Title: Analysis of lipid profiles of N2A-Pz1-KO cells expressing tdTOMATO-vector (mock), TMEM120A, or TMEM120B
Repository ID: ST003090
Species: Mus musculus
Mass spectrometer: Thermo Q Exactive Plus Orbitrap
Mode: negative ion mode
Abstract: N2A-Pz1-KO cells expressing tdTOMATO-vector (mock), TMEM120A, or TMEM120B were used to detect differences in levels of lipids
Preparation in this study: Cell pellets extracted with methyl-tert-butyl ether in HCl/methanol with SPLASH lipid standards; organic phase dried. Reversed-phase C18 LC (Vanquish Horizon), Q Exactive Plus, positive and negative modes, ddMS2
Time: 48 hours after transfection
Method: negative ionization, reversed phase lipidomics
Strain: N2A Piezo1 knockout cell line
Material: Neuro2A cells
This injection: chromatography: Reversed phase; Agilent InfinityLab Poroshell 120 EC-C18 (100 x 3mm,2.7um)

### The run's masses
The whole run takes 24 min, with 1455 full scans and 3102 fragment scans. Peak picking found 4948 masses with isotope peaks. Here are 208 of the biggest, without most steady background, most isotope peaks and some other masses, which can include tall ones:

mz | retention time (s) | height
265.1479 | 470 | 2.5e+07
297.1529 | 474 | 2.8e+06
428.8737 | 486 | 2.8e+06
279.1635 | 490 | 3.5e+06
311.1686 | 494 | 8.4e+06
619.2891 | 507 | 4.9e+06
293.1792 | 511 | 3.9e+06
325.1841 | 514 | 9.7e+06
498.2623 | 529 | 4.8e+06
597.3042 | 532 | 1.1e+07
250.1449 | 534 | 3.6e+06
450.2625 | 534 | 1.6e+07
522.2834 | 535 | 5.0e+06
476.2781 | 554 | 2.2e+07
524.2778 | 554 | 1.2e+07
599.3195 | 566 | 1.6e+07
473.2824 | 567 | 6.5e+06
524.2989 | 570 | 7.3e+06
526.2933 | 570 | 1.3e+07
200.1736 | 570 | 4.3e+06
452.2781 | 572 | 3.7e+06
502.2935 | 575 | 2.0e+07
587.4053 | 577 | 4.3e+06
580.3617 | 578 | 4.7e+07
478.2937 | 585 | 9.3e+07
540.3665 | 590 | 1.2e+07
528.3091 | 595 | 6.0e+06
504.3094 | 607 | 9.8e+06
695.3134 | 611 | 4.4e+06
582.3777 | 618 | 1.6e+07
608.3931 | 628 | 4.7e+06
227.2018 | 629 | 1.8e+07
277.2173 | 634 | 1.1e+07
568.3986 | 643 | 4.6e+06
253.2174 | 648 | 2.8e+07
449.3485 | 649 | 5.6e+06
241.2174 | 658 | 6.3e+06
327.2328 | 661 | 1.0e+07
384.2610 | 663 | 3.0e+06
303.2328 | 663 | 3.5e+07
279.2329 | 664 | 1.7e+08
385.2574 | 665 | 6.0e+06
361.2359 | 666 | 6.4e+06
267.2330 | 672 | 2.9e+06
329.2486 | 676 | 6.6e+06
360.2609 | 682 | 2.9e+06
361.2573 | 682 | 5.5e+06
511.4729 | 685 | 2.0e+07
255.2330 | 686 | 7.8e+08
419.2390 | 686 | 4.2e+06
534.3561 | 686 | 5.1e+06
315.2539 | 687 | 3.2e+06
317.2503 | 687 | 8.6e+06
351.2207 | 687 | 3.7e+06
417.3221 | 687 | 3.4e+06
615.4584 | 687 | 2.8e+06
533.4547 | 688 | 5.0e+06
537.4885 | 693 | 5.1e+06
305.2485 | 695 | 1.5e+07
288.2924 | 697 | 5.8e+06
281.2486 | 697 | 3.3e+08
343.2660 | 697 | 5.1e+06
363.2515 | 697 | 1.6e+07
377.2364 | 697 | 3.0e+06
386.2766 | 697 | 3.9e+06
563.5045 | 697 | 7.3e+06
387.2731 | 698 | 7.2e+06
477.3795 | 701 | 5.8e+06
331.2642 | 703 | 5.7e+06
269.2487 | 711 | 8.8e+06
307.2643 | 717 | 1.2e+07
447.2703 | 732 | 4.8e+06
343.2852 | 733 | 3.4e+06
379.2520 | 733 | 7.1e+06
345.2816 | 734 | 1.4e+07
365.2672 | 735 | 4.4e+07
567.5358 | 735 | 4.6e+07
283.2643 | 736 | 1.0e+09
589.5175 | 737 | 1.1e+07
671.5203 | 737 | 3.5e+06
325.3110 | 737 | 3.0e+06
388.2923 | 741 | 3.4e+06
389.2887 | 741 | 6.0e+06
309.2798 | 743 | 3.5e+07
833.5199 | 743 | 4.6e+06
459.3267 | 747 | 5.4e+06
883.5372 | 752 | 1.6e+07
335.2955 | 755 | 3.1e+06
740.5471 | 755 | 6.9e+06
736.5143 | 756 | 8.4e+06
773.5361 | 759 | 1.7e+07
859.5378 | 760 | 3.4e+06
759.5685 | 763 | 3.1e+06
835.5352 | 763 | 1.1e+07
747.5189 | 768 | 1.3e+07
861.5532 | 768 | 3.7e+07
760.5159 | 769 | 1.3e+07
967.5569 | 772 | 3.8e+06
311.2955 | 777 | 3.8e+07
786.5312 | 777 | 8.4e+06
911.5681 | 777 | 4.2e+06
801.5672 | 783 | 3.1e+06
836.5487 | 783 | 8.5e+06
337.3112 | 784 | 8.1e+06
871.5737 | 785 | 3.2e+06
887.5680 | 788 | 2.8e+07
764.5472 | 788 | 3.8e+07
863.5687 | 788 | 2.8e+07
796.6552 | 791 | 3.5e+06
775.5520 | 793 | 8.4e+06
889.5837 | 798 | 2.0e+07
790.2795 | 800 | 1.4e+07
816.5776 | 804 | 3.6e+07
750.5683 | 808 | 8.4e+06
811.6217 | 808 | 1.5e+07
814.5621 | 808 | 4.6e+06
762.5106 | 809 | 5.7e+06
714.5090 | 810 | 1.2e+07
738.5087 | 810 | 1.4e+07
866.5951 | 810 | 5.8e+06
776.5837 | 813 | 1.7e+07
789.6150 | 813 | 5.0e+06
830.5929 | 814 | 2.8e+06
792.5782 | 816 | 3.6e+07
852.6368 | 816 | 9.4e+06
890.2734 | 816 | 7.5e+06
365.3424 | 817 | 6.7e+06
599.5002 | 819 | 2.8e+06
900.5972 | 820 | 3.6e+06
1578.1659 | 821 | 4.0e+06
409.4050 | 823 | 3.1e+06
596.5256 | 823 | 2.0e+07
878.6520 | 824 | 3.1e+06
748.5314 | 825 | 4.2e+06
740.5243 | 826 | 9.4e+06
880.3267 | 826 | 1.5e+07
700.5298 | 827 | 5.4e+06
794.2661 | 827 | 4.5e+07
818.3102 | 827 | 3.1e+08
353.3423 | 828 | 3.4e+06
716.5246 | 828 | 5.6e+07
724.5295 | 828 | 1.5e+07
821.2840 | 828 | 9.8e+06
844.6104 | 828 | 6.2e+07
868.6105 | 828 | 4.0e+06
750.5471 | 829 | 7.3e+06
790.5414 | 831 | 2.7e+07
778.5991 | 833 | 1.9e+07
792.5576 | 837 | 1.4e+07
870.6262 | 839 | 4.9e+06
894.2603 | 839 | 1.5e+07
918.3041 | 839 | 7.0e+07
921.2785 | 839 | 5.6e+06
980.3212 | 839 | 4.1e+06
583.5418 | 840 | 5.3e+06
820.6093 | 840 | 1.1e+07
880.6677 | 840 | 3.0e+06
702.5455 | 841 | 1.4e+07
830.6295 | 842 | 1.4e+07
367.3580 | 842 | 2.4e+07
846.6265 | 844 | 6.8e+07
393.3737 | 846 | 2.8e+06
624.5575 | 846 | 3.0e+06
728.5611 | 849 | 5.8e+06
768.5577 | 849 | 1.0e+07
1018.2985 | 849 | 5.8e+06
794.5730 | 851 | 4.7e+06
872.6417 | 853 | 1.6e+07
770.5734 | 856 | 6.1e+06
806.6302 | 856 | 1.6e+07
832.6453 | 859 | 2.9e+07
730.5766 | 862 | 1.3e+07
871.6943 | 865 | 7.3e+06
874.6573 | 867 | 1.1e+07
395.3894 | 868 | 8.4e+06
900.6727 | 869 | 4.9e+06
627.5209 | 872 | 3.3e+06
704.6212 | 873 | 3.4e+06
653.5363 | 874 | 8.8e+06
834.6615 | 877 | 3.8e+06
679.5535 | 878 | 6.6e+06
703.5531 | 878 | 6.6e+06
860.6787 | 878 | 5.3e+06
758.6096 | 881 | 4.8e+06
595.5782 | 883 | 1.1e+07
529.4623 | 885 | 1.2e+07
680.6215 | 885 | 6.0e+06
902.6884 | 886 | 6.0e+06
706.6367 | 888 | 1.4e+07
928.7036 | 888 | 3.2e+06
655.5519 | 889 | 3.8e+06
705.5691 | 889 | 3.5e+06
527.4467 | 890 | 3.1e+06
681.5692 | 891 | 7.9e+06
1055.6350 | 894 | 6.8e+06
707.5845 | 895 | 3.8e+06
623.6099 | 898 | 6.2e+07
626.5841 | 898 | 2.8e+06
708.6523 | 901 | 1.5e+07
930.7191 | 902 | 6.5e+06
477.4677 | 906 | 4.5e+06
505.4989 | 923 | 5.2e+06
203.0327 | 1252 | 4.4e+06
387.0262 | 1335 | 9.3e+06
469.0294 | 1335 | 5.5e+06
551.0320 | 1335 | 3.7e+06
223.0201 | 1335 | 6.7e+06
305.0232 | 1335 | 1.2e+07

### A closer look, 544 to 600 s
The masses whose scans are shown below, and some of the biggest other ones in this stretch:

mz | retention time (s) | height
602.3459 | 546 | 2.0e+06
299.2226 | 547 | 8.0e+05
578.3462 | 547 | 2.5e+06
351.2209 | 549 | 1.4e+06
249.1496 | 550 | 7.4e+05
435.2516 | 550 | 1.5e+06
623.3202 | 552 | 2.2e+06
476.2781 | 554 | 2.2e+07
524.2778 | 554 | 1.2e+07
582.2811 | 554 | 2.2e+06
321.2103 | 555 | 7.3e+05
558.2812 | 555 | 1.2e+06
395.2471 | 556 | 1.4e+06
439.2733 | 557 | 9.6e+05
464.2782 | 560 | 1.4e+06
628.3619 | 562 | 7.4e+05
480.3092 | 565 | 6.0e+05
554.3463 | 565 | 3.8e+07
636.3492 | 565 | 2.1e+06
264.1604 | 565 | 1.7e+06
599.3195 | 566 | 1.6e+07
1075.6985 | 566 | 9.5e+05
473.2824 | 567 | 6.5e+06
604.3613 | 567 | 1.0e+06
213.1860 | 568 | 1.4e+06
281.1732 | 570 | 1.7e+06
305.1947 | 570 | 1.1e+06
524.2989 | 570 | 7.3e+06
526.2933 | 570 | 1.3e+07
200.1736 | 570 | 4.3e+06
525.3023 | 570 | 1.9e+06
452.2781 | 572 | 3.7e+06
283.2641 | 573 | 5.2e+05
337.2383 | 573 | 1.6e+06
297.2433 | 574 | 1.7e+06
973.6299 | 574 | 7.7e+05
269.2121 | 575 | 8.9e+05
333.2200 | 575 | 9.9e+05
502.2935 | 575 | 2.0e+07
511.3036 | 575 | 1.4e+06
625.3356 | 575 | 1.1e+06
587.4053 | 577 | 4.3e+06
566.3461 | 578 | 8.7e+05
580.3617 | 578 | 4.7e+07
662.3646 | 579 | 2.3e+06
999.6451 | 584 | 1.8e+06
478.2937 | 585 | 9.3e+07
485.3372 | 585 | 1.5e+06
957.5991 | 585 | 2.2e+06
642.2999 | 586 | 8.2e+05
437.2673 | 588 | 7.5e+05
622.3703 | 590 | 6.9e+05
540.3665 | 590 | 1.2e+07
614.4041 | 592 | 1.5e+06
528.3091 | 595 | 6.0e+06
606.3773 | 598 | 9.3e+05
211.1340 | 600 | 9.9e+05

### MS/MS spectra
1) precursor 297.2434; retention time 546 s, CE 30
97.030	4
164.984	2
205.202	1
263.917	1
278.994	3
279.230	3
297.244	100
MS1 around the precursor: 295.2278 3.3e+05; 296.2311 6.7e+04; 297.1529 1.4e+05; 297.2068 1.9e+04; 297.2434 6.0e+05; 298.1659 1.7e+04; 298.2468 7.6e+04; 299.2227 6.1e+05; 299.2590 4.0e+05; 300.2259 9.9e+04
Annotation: Ion C18H33O3-, likely [M-H]- of C18H34O3; structure open.

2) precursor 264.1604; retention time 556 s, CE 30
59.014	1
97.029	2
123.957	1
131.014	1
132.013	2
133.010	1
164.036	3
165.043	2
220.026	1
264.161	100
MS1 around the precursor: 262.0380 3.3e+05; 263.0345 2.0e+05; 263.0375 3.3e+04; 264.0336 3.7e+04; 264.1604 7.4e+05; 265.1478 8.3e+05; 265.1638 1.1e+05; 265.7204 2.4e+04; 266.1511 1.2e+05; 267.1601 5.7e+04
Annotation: Ion C15H22NO3-, likely [M-H]- of C15H23NO3; structure open. This scan alone may not settle the call. (p = 0.81).
Assigned peaks: m/z 264.161 C15H22NO3- precursor | m/z 165.043 C8H7NO3-• | m/z 164.036 C8H6NO3- loss of C7H16 | m/z 97.029 C5H5O2- loss of C10H17NO | m/z 59.014 C2H3O2-

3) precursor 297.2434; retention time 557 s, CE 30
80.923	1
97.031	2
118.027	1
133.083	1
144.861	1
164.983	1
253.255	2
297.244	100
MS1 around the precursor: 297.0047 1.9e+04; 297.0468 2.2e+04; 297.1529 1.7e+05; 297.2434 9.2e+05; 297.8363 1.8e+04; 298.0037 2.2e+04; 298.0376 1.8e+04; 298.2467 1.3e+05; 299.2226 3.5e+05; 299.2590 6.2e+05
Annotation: Ion C18H33O3-, likely [M-H]- of C18H34O3; structure open.

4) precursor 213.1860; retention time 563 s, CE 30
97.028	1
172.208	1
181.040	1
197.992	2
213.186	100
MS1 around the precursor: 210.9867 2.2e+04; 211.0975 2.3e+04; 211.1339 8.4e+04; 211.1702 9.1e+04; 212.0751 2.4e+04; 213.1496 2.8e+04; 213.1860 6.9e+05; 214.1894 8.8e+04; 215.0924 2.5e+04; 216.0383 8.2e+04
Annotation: Best ion formula, uncertain: C13H25O2-.

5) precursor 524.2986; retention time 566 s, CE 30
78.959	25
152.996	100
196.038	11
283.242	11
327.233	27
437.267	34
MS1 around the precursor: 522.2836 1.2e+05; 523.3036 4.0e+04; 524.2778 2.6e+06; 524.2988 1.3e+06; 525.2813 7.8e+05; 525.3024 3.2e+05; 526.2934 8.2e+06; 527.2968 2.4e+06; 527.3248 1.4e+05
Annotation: Probably LPS 18:0, C24H48NO9P, as [M-H]-. (p = 0.83) The spectrum may be mixed.
Assigned peaks: m/z 437.267 C21H42O7P- loss of C3H5NO2 | m/z 283.242 C21H31- | m/z 196.038 C5H11NO5P- | m/z 152.996 C3H6O5P- | m/z 78.959 O3P-

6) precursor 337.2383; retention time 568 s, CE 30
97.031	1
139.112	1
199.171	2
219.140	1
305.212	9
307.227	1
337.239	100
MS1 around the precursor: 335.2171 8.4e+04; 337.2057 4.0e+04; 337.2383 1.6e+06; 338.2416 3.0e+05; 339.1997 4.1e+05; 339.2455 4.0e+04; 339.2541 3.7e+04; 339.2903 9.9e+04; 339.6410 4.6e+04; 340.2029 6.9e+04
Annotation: Ion C20H33O4-, likely [M-H]- of C20H34O4; structure open. (p = 0.79).
Assigned peaks: m/z 337.239 C20H33O4- precursor | m/z 307.227 C19H31O3- loss of CH2O | m/z 305.212 C19H29O3- loss of CH4O | m/z 219.140 C14H19O2- loss of C6H14O2 | m/z 199.171 C12H23O2- loss of C8H10O2 | m/z 139.112 C9H15O- loss of C11H18O3 | m/z 97.031 C5H5O2-

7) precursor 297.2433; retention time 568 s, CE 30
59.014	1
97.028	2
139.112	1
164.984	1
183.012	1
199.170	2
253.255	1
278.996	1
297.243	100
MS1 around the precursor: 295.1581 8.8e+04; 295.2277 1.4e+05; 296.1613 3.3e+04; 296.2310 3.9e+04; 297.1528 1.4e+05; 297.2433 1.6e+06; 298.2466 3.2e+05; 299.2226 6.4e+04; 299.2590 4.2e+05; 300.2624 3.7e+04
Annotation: Best ion formula, uncertain: C18H33O3-. (p = 0.81).
Assigned peaks: m/z 297.243 C18H33O3- precursor | m/z 253.255 C17H33O- loss of CO2 | m/z 199.170 C12H23O2- loss of C6H10O | m/z 139.112 C9H15O- loss of C9H18O2 | m/z 59.014 C2H3O2-
Possible structures for C18H34O3 [M-H]- (probability): 4-Oxooctadecanoic acid, CCCCCCCCCCCCCCC(=O)CCC(=O)O 0.11 | 3-oxooctadecanoic acid, CCCCCCCCCCCCCCCC(=O)CC(=O)O 0.04 | 3-pentadecyloxirane-2-carboxylic acid, CCCCCCCCCCCCCCCC1OC1C(=O)O 0.03 | none of these 0.82

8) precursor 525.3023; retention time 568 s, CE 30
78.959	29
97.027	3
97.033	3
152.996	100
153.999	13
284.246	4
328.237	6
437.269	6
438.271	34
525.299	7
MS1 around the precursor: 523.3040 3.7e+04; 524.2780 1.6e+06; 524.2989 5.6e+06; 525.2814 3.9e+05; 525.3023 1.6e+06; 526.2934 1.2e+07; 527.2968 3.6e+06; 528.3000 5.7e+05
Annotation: Tentatively the lipid LPS 18:0 (C24H48NO9P, [M-H]-). The selected precursor is its M+1 isotope peak. (p = 0.65)

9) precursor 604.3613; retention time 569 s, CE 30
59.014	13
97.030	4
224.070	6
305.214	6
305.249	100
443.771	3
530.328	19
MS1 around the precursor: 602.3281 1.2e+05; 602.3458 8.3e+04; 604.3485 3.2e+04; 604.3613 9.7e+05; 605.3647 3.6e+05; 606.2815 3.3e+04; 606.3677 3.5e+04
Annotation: Ion C30H55NO9P-, likely [M+CH3COO]- of C28H52NO7P; structure open. (p = 0.84). Class: Glycerophospholipids.
Assigned peaks: m/z 530.328 C27H49NO7P- loss of C3H6O2 | m/z 305.249 C20H33O2- | m/z 305.214 C19H29O3- | m/z 97.030 C5H5O2- | m/z 59.014 C2H3O2-

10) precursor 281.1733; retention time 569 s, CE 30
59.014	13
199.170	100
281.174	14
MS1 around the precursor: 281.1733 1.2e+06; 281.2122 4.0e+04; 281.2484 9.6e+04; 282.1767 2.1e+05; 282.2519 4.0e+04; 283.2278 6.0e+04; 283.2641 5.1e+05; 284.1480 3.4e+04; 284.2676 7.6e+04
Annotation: Best ion formula, uncertain: C14H26NaO4-. This ion alone may not settle the call. (p = 0.71).
Assigned peaks: m/z 281.174 C14H26NaO4- precursor | m/z 199.170 C12H23O2- loss of C2H3NaO2 | m/z 59.014 C2H3O2-

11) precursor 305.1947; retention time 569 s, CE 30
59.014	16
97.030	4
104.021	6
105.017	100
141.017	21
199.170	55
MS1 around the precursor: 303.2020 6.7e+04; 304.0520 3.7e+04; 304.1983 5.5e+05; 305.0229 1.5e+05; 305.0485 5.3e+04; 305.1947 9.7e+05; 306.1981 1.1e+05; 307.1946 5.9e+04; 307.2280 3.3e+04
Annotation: Small ions: 59.014 C2H3O2-.

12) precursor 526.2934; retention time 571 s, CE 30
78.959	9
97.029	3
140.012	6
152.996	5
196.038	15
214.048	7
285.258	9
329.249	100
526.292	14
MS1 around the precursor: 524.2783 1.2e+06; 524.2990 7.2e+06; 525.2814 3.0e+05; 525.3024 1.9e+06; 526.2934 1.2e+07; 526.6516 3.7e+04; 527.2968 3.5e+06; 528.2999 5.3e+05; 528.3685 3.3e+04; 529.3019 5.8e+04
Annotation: Level 3: LPE 22:5 | C27H46NO7P | [M-H]-.
Assigned peaks: m/z 526.292 C27H45NO7P- precursor | m/z 329.249 C22H33O2- loss of C5H12NO5P | m/z 285.258 C21H33- | m/z 214.048 C5H13NO6P- | m/z 196.038 C5H11NO5P- | m/z 152.996 C3H6O5P- | m/z 140.012 C2H7NO4P- | m/z 78.959 O3P-

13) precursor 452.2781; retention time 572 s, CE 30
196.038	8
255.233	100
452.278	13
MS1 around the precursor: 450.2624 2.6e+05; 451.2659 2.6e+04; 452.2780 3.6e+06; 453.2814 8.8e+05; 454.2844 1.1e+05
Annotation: Lipid: LPE 16:0 (C21H44NO7P, [M-H]-).
Assigned peaks: m/z 452.278 C21H43NO7P- precursor | m/z 255.233 C16H31O2- loss of C5H12NO5P | m/z 196.038 C5H11NO5P-

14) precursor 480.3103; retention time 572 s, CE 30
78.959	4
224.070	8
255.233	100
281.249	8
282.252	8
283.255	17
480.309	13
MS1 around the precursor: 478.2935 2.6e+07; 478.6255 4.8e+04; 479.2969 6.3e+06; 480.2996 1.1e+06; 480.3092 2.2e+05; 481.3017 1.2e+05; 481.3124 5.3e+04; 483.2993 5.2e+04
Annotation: Ion C23H47NO7P-, likely [M-H]- of C23H48NO7P; structure open. (p = 0.97) Class: Glycerophospholipids. The spectrum may be mixed.
Assigned peaks: m/z 480.309 C23H47NO7P- precursor | m/z 281.249 C18H33O2- loss of C5H14NO5P | m/z 255.233 C16H31O2- | m/z 224.070 C7H15NO5P- | m/z 78.959 O3P-

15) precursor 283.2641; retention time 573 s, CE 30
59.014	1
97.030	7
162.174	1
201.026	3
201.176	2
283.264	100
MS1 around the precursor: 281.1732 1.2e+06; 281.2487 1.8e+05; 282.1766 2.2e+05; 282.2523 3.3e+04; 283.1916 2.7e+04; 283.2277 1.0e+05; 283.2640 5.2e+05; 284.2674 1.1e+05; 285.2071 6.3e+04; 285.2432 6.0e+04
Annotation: Best ion formula, uncertain: C18H35O2-.

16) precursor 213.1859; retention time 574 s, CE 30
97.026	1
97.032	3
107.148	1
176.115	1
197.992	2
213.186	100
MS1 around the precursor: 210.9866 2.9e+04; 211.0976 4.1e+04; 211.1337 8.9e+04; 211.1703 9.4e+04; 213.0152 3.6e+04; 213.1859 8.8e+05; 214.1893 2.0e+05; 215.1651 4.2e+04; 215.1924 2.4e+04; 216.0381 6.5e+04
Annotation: Best ion formula, uncertain: C13H25O2-.

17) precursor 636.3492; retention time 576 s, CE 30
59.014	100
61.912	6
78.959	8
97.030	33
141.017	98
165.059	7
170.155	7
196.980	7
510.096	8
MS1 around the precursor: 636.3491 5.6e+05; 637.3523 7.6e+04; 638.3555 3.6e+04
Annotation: Small ions: 97.030 C5H5O2-, 59.014 C2H3O2-.

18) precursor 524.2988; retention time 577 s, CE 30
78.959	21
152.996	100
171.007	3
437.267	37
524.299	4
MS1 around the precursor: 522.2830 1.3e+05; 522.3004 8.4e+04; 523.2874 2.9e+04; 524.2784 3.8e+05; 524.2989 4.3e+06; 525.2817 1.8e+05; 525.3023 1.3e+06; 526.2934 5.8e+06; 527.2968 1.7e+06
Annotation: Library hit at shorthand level: LPS 18:0 | C24H48NO9P | [M-H]-. Compound class: lysophosphatidylserine.
Assigned peaks: m/z 524.299 C24H47NO9P- precursor | m/z 437.267 C21H42O7P- loss of C3H5NO2 | m/z 171.007 C3H8O6P- | m/z 152.996 C3H6O5P- | m/z 78.959 O3P-

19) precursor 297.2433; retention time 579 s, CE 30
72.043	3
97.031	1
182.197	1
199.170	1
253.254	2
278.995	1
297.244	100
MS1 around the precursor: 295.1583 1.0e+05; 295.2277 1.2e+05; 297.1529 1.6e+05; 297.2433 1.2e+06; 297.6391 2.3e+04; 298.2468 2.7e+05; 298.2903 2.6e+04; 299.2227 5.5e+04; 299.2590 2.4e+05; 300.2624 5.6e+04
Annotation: The ion is C18H33O3-. This scan alone may not settle the call.

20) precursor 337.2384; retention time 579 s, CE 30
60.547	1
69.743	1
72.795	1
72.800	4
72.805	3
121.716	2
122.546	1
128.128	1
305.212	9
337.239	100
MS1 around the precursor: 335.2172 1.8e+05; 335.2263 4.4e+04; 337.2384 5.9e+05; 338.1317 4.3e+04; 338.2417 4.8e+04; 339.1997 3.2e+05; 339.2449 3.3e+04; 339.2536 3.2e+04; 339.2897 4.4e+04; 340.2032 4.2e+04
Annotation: The ion is C20H33O4-. This scan alone may not settle the call.

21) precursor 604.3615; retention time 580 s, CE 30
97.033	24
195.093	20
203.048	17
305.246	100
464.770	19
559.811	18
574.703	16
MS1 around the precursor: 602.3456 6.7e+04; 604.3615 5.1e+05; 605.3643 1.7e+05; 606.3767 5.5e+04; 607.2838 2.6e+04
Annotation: Ion C30H55NO9P-, likely [M+CH3COO]- of C28H52NO7P; structure open. (p = 0.81). Class: Glycerophospholipids. This scan alone may not settle the call.
Assigned peaks: m/z 305.246 C20H33O2- | m/z 203.048 C8H12O4P-

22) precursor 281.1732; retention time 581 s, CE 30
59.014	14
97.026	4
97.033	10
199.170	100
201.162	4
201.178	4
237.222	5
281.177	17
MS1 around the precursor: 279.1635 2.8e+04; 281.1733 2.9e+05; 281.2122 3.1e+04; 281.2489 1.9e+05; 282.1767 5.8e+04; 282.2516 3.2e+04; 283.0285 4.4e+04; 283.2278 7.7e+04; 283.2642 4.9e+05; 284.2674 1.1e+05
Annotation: Best ion formula, uncertain: C14H26NaO4-. This ion alone may not settle the call. (p = 0.62).
Assigned peaks: m/z 281.177 C14H26NaO4- precursor | m/z 199.170 C12H23O2- loss of C2H3NaO2 | m/z 97.026 C3H6NaO2- loss of C11H20O2 | m/z 59.014 C2H3O2-

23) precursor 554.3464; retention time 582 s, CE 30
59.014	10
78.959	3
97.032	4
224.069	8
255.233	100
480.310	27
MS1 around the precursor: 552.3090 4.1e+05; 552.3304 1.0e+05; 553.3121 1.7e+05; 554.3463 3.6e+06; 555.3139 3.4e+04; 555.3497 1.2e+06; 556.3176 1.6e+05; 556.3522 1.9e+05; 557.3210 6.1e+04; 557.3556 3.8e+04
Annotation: Probably LPC 16:0, C24H50NO7P, as [M+CH3COO]-. (p = 0.75).
Assigned peaks: m/z 480.310 C23H47NO7P- loss of C3H6O2 | m/z 255.233 C16H31O2- | m/z 224.069 C7H15NO5P- | m/z 59.014 C2H3O2-

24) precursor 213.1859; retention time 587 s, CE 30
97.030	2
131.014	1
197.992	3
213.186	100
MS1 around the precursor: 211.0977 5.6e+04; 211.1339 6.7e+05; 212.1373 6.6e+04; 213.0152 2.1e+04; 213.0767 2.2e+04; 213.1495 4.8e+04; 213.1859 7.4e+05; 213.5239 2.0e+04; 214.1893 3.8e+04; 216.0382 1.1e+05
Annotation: Best ion formula, uncertain: C13H25O2-. This scan alone may not settle the call.

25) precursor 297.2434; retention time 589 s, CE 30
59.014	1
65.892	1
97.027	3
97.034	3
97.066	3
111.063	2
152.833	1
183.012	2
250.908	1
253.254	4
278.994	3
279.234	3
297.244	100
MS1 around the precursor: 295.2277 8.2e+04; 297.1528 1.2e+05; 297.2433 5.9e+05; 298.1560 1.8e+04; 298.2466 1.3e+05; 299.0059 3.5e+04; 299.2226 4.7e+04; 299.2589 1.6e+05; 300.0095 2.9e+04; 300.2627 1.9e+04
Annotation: Ion C18H33O3-, likely [M-H]- of C18H34O3; structure open.

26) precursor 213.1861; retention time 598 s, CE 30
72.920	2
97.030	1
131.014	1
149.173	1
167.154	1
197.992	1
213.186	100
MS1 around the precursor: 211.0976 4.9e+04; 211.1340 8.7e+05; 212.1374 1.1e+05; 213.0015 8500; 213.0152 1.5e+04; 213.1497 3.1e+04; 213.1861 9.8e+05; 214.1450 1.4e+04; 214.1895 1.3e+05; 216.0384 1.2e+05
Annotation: Best ion formula, uncertain: C13H25O2-.

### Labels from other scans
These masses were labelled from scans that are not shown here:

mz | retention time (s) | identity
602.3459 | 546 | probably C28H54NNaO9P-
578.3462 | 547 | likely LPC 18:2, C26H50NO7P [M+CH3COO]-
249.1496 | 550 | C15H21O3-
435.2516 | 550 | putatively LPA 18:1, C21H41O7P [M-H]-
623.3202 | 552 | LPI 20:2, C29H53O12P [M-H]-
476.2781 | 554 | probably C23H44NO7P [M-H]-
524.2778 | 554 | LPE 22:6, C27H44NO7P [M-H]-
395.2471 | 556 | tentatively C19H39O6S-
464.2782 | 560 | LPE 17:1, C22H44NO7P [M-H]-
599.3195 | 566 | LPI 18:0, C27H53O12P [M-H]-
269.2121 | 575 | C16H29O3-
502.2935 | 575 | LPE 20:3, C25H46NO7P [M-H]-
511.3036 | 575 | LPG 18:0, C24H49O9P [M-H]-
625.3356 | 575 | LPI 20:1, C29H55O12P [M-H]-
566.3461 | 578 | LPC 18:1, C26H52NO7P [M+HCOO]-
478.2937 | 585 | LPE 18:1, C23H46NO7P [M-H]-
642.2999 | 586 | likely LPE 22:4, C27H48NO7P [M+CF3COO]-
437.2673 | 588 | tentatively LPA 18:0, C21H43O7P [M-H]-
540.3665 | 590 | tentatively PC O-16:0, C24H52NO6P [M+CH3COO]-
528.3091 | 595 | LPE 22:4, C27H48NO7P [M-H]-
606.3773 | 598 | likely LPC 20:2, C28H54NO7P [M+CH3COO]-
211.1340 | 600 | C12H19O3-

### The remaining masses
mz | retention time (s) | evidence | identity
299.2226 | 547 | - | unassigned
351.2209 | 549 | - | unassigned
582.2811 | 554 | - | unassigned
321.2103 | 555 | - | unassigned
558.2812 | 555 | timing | probably [M-H+CH3COONa]- of the molecule that gives 476.2781 (C23H44NO7P)
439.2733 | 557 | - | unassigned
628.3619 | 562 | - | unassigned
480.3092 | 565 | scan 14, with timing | C23H47NO7P-, probably an in-source fragment of the molecule that gives 554.3463 (likely LPC 16:0)
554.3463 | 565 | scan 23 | likely LPC 16:0, C24H50NO7P [M+CH3COO]-
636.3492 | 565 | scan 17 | unassigned
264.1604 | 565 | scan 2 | probably C15H23NO3 [M-H]-
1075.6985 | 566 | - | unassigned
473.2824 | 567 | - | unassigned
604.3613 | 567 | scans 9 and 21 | probably C28H52NO7P [M+CH3COO]-
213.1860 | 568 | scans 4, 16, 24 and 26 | tentatively C13H25O2-
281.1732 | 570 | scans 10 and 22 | tentatively C14H26NaO4-
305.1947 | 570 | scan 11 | unassigned
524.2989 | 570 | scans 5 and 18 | likely LPS 18:0, C24H48NO9P [M-H]- (the spectrum may be mixed)
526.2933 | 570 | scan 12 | LPE 22:5, C27H46NO7P [M-H]-
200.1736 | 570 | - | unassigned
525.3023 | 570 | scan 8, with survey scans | probably an isotope peak of 524.2989
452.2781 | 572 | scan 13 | LPE 16:0, C21H44NO7P [M-H]-
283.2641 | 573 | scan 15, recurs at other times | tentatively C18H35O2- (perhaps background, or a peak's tail)
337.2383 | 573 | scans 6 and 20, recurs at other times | probably C20H34O4 [M-H]- (perhaps background, or a peak's tail)
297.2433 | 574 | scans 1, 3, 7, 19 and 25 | probably C18H34O3 [M-H]-
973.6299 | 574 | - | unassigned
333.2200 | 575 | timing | probably [M+Cl]- of the molecule that gives 297.2433 (C18H34O3)
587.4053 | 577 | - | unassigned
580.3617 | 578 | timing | probably [M+CH3COO]- of the molecule that gives 566.3461 (LPC 18:1)
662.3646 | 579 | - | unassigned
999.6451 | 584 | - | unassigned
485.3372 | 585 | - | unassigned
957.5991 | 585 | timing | probably [2M-H]- of the molecule that gives 478.2937 (LPE 18:1)
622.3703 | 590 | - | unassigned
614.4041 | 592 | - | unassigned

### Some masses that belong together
- At 554 s, 2 masses probably come from one molecule, C23H44NO7P: 476.2781 [M-H]- and 558.2812 [M-H+CH3COONa]-.
- At 565 s, 2 masses probably come from one molecule, likely LPC 16:0 (C24H50NO7P): 554.3463 [M+CH3COO]- and 480.3092 fragment.
- At 574 s, 2 masses probably come from one molecule, C18H34O3: 297.2433 [M-H]- and 333.2200 [M+Cl]-.
- At 578 s, 2 masses probably come from one molecule, LPC 18:1 (C26H52NO7P): 566.3461 [M+HCOO]- and 580.3617 [M+CH3COO]-.
- At 585 s, 2 masses probably come from one molecule, LPE 18:1 (C23H46NO7P): 478.2937 [M-H]- and 957.5991 [2M-H]-.